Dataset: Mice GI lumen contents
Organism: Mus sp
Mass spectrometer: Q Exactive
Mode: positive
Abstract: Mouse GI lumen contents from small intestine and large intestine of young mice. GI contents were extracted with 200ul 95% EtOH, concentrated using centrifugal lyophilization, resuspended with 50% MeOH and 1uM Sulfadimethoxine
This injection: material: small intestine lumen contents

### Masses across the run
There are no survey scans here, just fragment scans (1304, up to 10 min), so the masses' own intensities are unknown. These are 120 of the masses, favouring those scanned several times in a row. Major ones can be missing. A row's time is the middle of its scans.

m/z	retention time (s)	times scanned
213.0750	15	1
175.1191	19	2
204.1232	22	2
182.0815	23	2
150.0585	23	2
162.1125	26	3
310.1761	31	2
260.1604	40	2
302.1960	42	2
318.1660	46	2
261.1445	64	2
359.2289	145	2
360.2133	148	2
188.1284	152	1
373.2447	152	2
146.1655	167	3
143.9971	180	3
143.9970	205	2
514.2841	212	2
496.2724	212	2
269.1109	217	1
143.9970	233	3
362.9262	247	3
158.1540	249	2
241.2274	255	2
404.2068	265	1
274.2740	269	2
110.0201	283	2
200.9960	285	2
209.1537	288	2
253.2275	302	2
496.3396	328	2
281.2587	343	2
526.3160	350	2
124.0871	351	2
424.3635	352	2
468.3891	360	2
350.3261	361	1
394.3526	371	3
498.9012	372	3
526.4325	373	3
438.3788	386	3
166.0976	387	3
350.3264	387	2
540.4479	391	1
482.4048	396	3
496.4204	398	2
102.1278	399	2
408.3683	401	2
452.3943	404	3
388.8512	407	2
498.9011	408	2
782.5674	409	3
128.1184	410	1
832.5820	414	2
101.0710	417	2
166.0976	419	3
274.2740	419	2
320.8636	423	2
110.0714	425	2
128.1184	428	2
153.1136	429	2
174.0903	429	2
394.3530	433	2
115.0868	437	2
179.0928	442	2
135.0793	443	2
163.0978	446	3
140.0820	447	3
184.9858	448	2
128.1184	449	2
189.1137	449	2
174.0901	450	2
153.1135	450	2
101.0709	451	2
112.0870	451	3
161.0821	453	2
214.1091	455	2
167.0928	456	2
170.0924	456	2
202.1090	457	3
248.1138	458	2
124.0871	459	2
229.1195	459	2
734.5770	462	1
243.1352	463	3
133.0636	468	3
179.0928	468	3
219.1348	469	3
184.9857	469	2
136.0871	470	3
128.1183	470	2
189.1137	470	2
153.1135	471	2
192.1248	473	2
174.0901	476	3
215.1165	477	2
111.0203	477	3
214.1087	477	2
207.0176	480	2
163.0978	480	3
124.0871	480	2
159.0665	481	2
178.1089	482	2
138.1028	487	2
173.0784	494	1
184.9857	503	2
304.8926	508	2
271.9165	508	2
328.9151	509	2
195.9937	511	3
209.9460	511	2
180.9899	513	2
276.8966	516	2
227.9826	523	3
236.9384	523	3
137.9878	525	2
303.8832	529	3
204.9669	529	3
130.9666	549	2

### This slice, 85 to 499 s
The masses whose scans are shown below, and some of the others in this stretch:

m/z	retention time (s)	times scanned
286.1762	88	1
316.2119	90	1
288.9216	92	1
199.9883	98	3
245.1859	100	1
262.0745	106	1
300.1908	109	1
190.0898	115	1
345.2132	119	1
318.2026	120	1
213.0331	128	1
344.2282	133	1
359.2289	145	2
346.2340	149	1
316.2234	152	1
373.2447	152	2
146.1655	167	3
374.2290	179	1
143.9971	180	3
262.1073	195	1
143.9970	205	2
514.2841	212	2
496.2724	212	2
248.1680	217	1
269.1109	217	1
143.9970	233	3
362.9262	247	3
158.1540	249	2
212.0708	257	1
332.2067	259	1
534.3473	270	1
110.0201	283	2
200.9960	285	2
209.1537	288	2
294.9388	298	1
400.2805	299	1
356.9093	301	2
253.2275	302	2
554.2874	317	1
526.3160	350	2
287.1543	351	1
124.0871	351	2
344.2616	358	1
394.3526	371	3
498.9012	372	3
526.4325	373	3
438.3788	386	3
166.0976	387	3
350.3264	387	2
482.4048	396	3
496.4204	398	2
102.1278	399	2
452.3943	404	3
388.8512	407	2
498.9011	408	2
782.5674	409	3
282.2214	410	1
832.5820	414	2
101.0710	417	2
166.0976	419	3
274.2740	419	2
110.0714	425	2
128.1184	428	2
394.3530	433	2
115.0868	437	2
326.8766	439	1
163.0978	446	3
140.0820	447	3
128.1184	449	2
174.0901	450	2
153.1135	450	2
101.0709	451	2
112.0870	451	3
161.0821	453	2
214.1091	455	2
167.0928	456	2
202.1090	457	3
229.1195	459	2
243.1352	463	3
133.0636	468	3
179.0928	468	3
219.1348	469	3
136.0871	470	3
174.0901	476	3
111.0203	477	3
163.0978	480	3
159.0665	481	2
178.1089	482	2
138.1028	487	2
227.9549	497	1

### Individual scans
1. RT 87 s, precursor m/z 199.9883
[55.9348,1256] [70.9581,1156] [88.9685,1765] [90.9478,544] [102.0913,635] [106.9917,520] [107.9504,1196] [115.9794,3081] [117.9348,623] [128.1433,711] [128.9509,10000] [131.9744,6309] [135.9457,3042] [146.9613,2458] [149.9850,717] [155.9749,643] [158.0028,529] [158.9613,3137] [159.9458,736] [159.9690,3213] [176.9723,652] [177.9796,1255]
Reads as inorganic or metal-containing ion.

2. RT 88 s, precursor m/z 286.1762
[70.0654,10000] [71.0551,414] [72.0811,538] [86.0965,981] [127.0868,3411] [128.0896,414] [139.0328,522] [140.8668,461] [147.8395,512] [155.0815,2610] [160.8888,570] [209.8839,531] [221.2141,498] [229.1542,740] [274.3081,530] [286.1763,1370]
Ion C13H24N3O4+, likely [M+H]+ of C13H23N3O4; structure open.
Ranked candidates for C13H23N3O4 [M+H]+: Gly-Pro-Ile, CCC(C)C(NC(=O)C1CCCN1C(=O)CN)C(=O)O: 0.15 | Gly-Pro-Leu, CC(C)CC(NC(=O)C1CCCN1C(=O)CN)C(=O)O: 0.10 | none of these: 0.75
Fragment ions: 70.0654 C4H8N+ | 72.0811 C4H10N+ | 86.0965 C5H12N+ | 127.0868 C6H11N2O+ | 155.0815 C7H11N2O2+ | 229.1542 C11H21N2O3+ (loss of C2H3NO) | 286.1763 C13H24N3O4+ precursor

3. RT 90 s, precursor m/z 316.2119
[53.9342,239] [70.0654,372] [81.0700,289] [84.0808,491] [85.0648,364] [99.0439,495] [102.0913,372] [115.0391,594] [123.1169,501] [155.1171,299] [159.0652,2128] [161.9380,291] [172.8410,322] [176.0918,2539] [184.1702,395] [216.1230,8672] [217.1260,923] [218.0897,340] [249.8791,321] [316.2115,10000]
[M+H]+ of C16H29NO5; best candidate, uncertain: COC(=O)CCC(=O)OCCN1C(C)(C)CC(O)CC1(C)C.
Ranked candidates for C16H29NO5 [M+H]+: COC(=O)CCC(=O)OCCN1C(C)(C)CC(O)CC1(C)C: 0.64 | C=C(CC(=O)OC)OOCCN1C(C)(C)CC(O)CC1(C)C: 0.06 | COC(=O)CCC(=O)OCCN1C(C)(C)CCC(O)C1(C)C: 0.03 | none of these: 0.27
Fragment ions: 70.0654 C4H8N+ | 84.0808 C5H10N+ | 85.0648 C5H9O+ | 99.0439 C5H7O2+ | 102.0913 C5H12NO+ | 115.0391 C5H7O3+ | 123.1169 C9H15+ | 159.0652 C7H11O4+ | 176.0918 C7H14NO4+ | 184.1702 C11H22NO+ | 216.1230 C10H18NO4+ | 316.2115 C16H30NO5+ precursor

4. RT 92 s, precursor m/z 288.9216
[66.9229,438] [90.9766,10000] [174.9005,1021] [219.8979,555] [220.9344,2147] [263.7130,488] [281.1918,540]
Reads as inorganic or metal-containing ion.

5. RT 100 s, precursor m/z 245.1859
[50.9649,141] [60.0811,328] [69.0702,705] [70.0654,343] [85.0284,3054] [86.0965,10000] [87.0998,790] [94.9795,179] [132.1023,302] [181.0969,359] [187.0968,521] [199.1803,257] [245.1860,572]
Tentative: Leucylleucine (C12H24N2O3, [M+H]+), C(=O)(NC(CC(C)C)C(=O)O)C(N)CC(C)C, or a close isomer. Ambiguous: H-Leu-Ile-OH (CCC(C)C(NC(=O)C(N)CC(C)C)C(=O)O) fits too. Compound class: Carboxylic acids and derivatives.
Fragment ions: 70.0654 C4H8N+ | 86.0965 C5H12N+ | 132.1023 C6H14NO2+ | 199.1803 C11H23N2O+ (loss of CH2O2) | 245.1860 C12H25N2O3+ precursor

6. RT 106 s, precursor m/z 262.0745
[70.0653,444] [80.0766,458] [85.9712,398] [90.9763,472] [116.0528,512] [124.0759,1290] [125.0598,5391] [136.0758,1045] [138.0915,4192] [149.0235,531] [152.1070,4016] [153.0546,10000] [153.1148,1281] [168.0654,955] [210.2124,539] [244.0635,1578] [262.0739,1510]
Ion C10H16NO5S+, likely [M+H]+ of C10H15NO5S; structure open.
Fragment ions: 70.0653 C4H8N+ | 116.0528 C5H10NS+ | 124.0759 C7H10NO+ | 125.0598 C7H9O2+ | 136.0758 C8H10NO+ | 138.0915 C8H12NO+ | 149.0235 C8H5O3+ | 152.1070 C9H14NO+ | 153.0546 C8H9O3+ | 168.0654 C8H10NO3+ (loss of C2H6O2S) | 244.0635 C10H14NO4S+ (loss of H2O) | 262.0739 C10H16NO5S+ precursor

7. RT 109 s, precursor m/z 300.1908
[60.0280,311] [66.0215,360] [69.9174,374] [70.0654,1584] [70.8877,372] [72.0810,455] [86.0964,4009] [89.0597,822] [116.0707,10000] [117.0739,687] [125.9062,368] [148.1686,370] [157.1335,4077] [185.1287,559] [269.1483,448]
Ion C14H26N3O4+, likely [M+H]+ of C14H25N3O4; structure open. Class: Carboxylic acids and derivatives.
Ranked candidates for C14H25N3O4 [M+H]+: Ala-Ile-Pro, CCC(C)C(NC(=O)C(C)N)C(=O)N1CCCC1C(=O)O: 0.11 | Ala-Leu-Pro, CC(C)CC(NC(=O)C(C)N)C(=O)N1CCCC1C(=O)O: 0.09 | none of these: 0.80
Fragment ions: 70.0654 C4H8N+ | 72.0810 C4H10N+ | 86.0964 C5H12N+ | 116.0707 C5H10NO2+ | 157.1335 C8H17N2O+ | 185.1287 C9H17N2O2+

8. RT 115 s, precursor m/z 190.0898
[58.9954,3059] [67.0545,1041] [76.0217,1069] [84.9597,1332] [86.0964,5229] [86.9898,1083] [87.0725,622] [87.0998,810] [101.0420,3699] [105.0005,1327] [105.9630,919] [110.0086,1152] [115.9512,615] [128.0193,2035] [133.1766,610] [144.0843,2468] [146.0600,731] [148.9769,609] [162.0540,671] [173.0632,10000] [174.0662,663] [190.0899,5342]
Ion C8H16NO2S+, likely [M+H]+ of C8H15NO2S; structure open. Class: Carboxylic acids and derivatives.
Ranked candidates for C8H15NO2S [M+H]+: 2-(2-methylpropyl)-1,3-thiazolidine-4-carboxylic acid, CC(C)CC1NC(C(=O)O)CS1: 0.35 | 2-butyl-1,3-thiazolidine-4-carboxylic acid, CCCCC1NC(C(=O)O)CS1: 0.17 | 2-butan-2-yl-1,3-thiazolidine-4-carboxylic acid, CCC(C)C1NC(C(=O)O)CS1: 0.03 | none of these: 0.45
Fragment ions: 58.9954 C2H3S+ | 67.0545 C5H7+ | 76.0217 C2H6NS+ | 86.0964 C5H12N+ | 86.9898 C3H3OS+ | 101.0420 C5H9S+ (loss of C3H7NO2) | 105.0005 C3H5O2S+ (loss of C5H11N) | 144.0843 C7H14NS+ (loss of CH2O2) | 173.0632 C8H13O2S+ (loss of NH3) | 190.0899 C8H16NO2S+ precursor

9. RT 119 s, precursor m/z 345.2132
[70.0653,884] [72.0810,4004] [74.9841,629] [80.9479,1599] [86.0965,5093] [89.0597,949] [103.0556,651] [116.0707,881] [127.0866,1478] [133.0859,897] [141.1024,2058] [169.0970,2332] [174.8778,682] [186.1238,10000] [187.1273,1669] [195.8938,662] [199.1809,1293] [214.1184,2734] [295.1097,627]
Ion C15H29N4O5+, likely [M+H]+ of C15H28N4O5; structure open.
Fragment ions: 70.0653 C4H8N+ | 72.0810 C4H10N+ | 86.0965 C5H12N+ | 89.0597 C4H9O2+ | 116.0707 C5H10NO2+ | 127.0866 C6H11N2O+ | 133.0859 C6H13O3+ | 141.1024 C7H13N2O+ | 169.0970 C8H13N2O2+ | 186.1238 C8H16N3O2+ | 199.1809 C11H23N2O+ | 214.1184 C9H16N3O3+

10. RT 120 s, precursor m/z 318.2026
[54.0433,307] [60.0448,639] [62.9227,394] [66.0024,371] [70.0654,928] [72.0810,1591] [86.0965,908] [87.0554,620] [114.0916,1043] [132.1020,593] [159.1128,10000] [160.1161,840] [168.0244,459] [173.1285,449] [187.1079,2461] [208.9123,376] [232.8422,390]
Ion C14H28N3O5+, likely [M+H]+ of C14H27N3O5; structure open. Class: Carboxylic acids and derivatives.
Ranked candidates for C14H27N3O5 [M+H]+: Ser-Val-Leu, CC(C)CC(NC(=O)C(NC(=O)C(N)CO)C(C)C)C(=O)O: 0.15 | Ser-Val-Ile, CCC(C)C(NC(=O)C(NC(=O)C(N)CO)C(C)C)C(=O)O: 0.12 | none of these: 0.73
Fragment ions: 60.0448 C2H6NO+ | 70.0654 C4H8N+ | 72.0810 C4H10N+ | 86.0965 C5H12N+ | 87.0554 C3H7N2O+ | 114.0916 C6H12NO+ | 132.1020 C6H14NO2+ | 159.1128 C7H15N2O2+ | 173.1285 C8H17N2O2+ | 187.1079 C8H15N2O3+

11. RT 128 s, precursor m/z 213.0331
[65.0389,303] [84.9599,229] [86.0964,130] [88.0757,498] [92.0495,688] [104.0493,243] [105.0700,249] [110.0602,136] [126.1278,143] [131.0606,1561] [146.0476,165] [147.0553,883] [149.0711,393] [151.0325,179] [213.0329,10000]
Ion C8H9N2O3S+, likely [M+H]+ of C8H8N2O3S; structure open.
Ranked candidates for C8H8N2O3S [M+H]+: 1-methylbenzimidazole-2-sulfonic acid, Cn1c(S(=O)(=O)O)nc2ccccc21: 0.27 | 6-methyl-1H-benzimidazole-2-sulfonic acid, Cc1ccc2nc(S(=O)(=O)O)[nH]c2c1: 0.12 | none of these: 0.61
Fragment ions: 65.0389 C5H5+ | 92.0495 C6H6N+ | 104.0493 C7H6N+ | 105.0700 C8H9+ | 110.0602 C6H8NO+ | 131.0606 C8H7N2+ (loss of H2O3S) | 146.0476 C8H6N2O+• | 147.0553 C8H7N2O+ (loss of H2O2S) | 149.0711 C8H9N2O+ (loss of O2S) | 151.0325 C7H7N2S+ (loss of CH2O3) | 213.0329 C8H9N2O3S+ precursor

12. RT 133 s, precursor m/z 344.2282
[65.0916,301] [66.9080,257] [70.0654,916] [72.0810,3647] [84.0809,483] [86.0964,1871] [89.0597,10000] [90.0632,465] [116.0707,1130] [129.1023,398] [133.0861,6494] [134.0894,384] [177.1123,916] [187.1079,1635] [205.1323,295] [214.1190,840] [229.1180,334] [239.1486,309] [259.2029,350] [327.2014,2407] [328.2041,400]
Composition C14H34NO8+; not identified further. Class: Organooxygen compounds.
Fragment ions: 89.0597 C4H9O2+ | 133.0861 C6H13O3+ | 177.1123 C8H17O4+ | 327.2014 C14H31O8+ (loss of NH3)

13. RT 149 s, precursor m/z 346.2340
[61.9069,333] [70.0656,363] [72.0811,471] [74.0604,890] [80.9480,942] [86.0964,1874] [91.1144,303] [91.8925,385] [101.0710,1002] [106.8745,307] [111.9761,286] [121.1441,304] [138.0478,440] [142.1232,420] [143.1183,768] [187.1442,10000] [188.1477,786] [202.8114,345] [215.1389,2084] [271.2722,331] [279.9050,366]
Ion C16H32N3O5+, likely [M+H]+ of C16H31N3O5; structure open. Class: Polypeptides.
Ranked candidates for C16H31N3O5 [M+H]+: Thr-Ile-Ile, CCC(C)C(NC(=O)C(NC(=O)C(N)C(C)O)C(C)CC)C(=O)O: 0.13 | Thr-Ile-Leu, CCC(C)C(NC(=O)C(N)C(C)O)C(=O)NC(CC(C)C)C(=O)O: 0.07 | Thr-Leu-Ile, CCC(C)C(NC(=O)C(CC(C)C)NC(=O)C(N)C(C)O)C(=O)O: 0.05 | none of these: 0.75
Fragment ions: 72.0811 C4H10N+ | 74.0604 C3H8NO+ | 86.0964 C5H12N+ | 101.0710 C4H9N2O+ | 142.1232 C8H16NO+ | 143.1183 C7H15N2O+ | 187.1442 C9H19N2O2+ | 215.1389 C10H19N2O3+

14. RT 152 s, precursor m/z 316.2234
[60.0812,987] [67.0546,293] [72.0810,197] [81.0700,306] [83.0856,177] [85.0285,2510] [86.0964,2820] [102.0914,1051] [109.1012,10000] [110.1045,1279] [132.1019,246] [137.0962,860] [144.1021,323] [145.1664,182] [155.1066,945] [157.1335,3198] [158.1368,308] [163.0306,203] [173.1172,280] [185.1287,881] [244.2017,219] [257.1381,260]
Ion C15H30N3O4+, likely [M+H]+ of C15H29N3O4; structure open. This scan alone may not settle the call.
Ranked candidates for C15H29N3O4 [M+H]+: Ala-Ile-Ile, CCC(C)C(NC(=O)C(NC(=O)C(C)N)C(C)CC)C(=O)O: 0.06 | Ala-Ile-Leu, CCC(C)C(NC(=O)C(C)N)C(=O)NC(CC(C)C)C(=O)O: 0.05 | Ala-Leu-Ile, CCC(C)C(NC(=O)C(CC(C)C)NC(=O)C(C)N)C(=O)O: 0.04 | Ala-Leu-Leu, CC(C)CC(NC(=O)C(CC(C)C)NC(=O)C(C)N)C(=O)O: 0.03 | none of these: 0.82
Fragment ions: 60.0812 C3H10N+ | 85.0285 C4H5O2+ | 86.0964 C5H12N+ | 102.0914 C5H12NO+ | 109.1012 C8H13+ | 137.0962 C9H13O+ | 155.1066 C9H15O2+ | 157.1335 C8H17N2O+ | 185.1287 C9H17N2O2+

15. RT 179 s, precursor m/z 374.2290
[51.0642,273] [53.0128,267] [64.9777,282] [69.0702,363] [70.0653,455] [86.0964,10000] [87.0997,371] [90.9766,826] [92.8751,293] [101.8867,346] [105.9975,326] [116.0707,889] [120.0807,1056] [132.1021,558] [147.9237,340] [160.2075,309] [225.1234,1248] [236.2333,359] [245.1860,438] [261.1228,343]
Small ions: 132.1021 C6H14NO2+, 120.0807 C8H10N+, 116.0707 C5H10NO2+, 86.0964 C5H12N+. Possible markers: 86.0964 (leucine or isoleucine immonium). Candidate ion formulas, none certain: C17H32N3O6+, score 0.32. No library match.

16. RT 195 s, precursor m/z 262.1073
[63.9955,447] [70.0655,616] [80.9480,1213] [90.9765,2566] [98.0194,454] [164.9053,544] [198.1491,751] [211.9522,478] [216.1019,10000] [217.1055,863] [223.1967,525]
Ion C14H16NO4+, likely [M+H]+ of C14H15NO4; structure open. This scan alone may not settle the call.
Fragment ions: 70.0655 C4H8N+ | 216.1019 C13H14NO2+ (loss of CH2O2)

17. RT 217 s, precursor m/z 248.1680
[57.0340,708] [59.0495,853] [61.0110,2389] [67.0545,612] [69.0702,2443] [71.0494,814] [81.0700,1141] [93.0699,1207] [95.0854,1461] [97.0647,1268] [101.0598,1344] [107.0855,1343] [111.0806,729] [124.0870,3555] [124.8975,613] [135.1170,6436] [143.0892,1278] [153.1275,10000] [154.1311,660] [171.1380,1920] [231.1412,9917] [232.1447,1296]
Composition C12H26NO2S+; not identified further. This scan alone may not settle the call.
Fragment ions: 57.0340 C3H5O+ | 59.0495 C3H7O+ | 61.0110 C2H5S+ | 67.0545 C5H7+ | 69.0702 C5H9+ | 71.0494 C4H7O+ | 81.0700 C6H9+ | 93.0699 C7H9+ | 95.0854 C7H11+ | 97.0647 C6H9O+ | 101.0598 C5H9O2+ | 107.0855 C8H11+ | 111.0806 C7H11O+ | 135.1170 C10H15+ | 143.0892 C8H15S+ | 153.1275 C10H17O+ | 171.1380 C10H19O2+ (loss of C2H7NS) | 231.1412 C12H23O2S+ (loss of NH3)

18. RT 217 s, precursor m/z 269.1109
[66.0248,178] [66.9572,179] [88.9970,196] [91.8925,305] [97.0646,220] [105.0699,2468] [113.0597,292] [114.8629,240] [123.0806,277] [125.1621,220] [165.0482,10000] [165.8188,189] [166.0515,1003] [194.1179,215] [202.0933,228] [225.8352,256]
Small ions: 105.0699 C8H9+. Candidate ion formulas, none certain: C16H17N2S+, score 0.23. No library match.

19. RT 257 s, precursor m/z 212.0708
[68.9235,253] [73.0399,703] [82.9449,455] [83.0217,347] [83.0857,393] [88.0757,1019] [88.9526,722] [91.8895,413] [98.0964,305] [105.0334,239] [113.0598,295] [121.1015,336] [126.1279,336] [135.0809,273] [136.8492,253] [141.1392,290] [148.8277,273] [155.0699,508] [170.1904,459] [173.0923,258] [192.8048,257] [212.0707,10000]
Small ions: 135.0809 C9H11O+, 88.0757 C4H10NO+, 73.0399 C2H5N2O+. Formula: undetermined. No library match.

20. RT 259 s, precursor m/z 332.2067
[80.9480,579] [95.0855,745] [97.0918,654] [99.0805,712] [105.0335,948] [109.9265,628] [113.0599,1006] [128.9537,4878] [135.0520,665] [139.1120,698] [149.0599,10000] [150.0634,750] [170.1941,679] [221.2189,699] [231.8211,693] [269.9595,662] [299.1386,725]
Small ions: 139.1120 C9H15O+, 113.0599 C6H9O2+, 99.0805 C6H11O+, 95.0855 C7H11+. Formula: undetermined. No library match.

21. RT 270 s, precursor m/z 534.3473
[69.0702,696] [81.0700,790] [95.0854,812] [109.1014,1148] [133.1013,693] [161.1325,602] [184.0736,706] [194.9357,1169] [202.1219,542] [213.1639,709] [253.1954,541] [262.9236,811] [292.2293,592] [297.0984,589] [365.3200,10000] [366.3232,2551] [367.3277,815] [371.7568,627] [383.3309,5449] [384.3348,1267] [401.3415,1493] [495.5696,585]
Small ions: 161.1325 C12H17+, 133.1013 C10H13+, 109.1014 C8H13+, 95.0854 C7H11+, 81.0700 C6H9+, 69.0702 C5H9+. Formula: undetermined. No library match.

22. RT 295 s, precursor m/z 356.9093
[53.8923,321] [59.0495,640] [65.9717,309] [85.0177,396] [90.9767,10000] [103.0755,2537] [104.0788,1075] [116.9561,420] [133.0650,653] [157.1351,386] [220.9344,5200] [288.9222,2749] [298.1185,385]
Small ions: 103.0755 C5H11O2+, 59.0495 C3H7O+. Formula: undetermined. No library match.

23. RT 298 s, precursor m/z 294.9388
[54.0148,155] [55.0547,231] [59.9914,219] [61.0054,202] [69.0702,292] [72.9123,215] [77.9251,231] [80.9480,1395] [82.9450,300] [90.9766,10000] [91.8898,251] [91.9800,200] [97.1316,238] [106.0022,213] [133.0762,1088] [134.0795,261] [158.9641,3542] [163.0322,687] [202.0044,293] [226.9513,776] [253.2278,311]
Reads as salt cluster ion.

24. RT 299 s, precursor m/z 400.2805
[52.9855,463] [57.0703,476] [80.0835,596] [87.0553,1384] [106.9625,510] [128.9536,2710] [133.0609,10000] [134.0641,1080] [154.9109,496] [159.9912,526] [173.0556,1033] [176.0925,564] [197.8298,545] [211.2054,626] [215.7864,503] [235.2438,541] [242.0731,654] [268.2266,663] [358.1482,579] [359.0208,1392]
Small ions: 173.0556 C6H9N2O4+, 87.0553 C3H7N2O+. Candidate ion formulas, none certain: C20H38N3O5+, score 0.15. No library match.

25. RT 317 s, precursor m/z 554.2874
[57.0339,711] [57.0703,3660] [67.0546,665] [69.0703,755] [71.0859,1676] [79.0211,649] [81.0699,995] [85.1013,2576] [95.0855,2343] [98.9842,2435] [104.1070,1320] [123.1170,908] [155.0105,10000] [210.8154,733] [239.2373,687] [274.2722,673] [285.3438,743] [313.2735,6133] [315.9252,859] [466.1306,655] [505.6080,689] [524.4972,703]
Small ions: 123.1170 C9H15+, 104.1070 C5H14NO+, 95.0855 C7H11+, 85.1013 C6H13+, 81.0699 C6H9+, 71.0859 C5H11+, 69.0703 C5H9+, 67.0546 C5H7+, 57.0703 C4H9+, 57.0339 C3H5O+. Candidate ion formulas, none certain: C28H45NO8P+, score 0.32. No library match.

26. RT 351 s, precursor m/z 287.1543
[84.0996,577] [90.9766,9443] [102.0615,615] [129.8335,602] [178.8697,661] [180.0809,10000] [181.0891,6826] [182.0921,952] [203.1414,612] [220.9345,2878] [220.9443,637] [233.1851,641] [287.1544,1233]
Ion C20H19N2+, likely [M+H]+ of C20H18N2; structure open.
Fragment ions: 180.0809 C13H10N+ | 181.0891 C13H11N+• | 287.1544 C20H19N2+ precursor

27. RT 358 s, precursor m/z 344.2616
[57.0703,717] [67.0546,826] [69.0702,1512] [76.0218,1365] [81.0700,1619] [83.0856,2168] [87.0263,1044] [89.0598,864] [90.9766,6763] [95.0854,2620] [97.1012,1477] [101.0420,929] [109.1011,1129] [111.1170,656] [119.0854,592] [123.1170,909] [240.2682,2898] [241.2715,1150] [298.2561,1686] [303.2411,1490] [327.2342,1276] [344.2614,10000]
Ion C19H38NO2S+, likely [M+H]+ of C19H37NO2S; structure open. Class: Carboxylic acids and derivatives.
Ranked candidates for C19H37NO2S [M+H]+: CCCCCCCCCCCCCCCC1NC(C(=O)O)CS1 (in silico): 0.21 | none of these: 0.79
Fragment ions: 57.0703 C4H9+ | 67.0546 C5H7+ | 69.0702 C5H9+ | 76.0218 C2H6NS+ | 81.0700 C6H9+ | 83.0856 C6H11+ | 87.0263 C4H7S+ | 95.0854 C7H11+ | 97.1012 C7H13+ | 101.0420 C5H9S+ | 109.1011 C8H13+ | 111.1170 C8H15+ | 119.0854 C9H11+ | 123.1170 C9H15+ | 240.2682 C16H34N+ | 298.2561 C18H36NS+ (loss of CH2O2) | 344.2614 C19H38NO2S+ precursor

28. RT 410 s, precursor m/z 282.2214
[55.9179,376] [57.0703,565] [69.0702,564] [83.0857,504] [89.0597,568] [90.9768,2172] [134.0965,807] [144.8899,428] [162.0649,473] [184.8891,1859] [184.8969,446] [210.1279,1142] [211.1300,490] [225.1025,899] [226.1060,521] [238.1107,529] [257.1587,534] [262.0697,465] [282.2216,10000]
Tentative composition C20H28N+. The call may need more than this one scan.

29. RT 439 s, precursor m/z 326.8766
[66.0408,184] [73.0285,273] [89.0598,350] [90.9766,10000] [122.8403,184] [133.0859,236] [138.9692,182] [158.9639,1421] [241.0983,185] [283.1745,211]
Reads as inorganic or metal-containing ion.

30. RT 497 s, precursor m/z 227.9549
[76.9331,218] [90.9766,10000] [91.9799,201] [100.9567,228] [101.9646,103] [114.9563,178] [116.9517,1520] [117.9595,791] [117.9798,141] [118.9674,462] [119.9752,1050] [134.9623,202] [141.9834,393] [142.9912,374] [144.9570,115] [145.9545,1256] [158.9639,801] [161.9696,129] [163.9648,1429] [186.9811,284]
Reads as inorganic or metal-containing ion.

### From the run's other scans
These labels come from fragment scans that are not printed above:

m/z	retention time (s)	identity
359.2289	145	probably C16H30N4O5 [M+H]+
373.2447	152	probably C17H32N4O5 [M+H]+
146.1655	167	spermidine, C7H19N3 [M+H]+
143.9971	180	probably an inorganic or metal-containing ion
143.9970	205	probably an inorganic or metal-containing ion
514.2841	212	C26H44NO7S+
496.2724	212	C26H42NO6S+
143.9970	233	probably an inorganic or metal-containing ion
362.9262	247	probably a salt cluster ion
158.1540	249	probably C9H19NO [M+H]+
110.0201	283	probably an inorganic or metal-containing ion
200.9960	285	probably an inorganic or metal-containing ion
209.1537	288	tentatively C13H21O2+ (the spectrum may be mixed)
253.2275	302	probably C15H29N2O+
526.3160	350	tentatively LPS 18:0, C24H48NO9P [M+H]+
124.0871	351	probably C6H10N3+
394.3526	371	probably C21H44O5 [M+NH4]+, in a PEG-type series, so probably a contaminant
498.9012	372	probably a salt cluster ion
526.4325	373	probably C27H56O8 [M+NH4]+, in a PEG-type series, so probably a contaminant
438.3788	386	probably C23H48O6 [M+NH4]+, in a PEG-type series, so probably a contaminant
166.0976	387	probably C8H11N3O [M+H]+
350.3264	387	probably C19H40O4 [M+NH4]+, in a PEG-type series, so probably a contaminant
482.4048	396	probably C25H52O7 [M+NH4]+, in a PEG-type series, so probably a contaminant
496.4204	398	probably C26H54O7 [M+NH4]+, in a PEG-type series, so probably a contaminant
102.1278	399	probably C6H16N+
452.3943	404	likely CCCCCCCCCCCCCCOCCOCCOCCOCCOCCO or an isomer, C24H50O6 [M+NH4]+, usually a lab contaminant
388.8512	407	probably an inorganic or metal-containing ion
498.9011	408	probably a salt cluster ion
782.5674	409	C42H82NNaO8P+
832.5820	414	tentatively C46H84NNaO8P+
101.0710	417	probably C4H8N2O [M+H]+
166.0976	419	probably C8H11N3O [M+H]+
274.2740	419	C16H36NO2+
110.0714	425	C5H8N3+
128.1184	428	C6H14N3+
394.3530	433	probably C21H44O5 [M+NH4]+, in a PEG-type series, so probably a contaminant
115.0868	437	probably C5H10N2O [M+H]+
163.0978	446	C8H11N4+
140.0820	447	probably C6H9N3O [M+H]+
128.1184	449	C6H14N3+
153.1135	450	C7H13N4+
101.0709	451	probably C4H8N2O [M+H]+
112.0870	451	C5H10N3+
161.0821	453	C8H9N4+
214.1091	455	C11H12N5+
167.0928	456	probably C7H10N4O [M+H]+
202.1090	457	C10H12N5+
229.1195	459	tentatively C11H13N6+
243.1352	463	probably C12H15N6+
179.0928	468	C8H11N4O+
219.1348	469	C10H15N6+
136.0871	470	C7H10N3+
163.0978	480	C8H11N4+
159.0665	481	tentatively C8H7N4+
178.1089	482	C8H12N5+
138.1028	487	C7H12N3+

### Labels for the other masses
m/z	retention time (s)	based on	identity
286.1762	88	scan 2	probably C13H23N3O4 [M+H]+
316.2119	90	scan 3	tentatively COC(=O)CCC(=O)OCCN1C(C)(C)CC(O)CC1(C)C, C16H29NO5 [M+H]+, usually a lab contaminant
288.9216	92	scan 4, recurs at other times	probably an inorganic or metal-containing ion (perhaps background, or a peak's tail)
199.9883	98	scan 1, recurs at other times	probably an inorganic or metal-containing ion (perhaps background, or a peak's tail)
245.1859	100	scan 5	tentatively Leucylleucine or an isomer, C12H24N2O3 [M+H]+
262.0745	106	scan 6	probably C10H15NO5S [M+H]+
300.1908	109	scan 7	probably C14H25N3O4 [M+H]+
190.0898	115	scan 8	probably C8H15NO2S [M+H]+
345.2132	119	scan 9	probably C15H28N4O5 [M+H]+
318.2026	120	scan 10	probably C14H27N3O5 [M+H]+
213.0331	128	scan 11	probably C8H8N2O3S [M+H]+
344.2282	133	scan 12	C14H34NO8+
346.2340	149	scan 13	probably C16H31N3O5 [M+H]+
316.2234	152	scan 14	probably C15H29N3O4 [M+H]+
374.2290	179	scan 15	unknown
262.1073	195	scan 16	probably C14H15NO4 [M+H]+
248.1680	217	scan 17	probably C12H26NO2S+
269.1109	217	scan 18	unknown
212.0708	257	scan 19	unknown
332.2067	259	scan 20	unknown
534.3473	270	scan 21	unknown
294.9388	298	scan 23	probably a salt cluster ion
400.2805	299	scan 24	unknown
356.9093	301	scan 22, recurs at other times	unknown (perhaps background, or a peak's tail)
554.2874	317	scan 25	unknown
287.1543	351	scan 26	probably C20H18N2 [M+H]+
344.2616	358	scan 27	probably C19H37NO2S [M+H]+
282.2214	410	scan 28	tentatively C20H28N+
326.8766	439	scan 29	probably an inorganic or metal-containing ion
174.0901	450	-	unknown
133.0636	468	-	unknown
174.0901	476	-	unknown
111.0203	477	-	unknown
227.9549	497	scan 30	probably an inorganic or metal-containing ion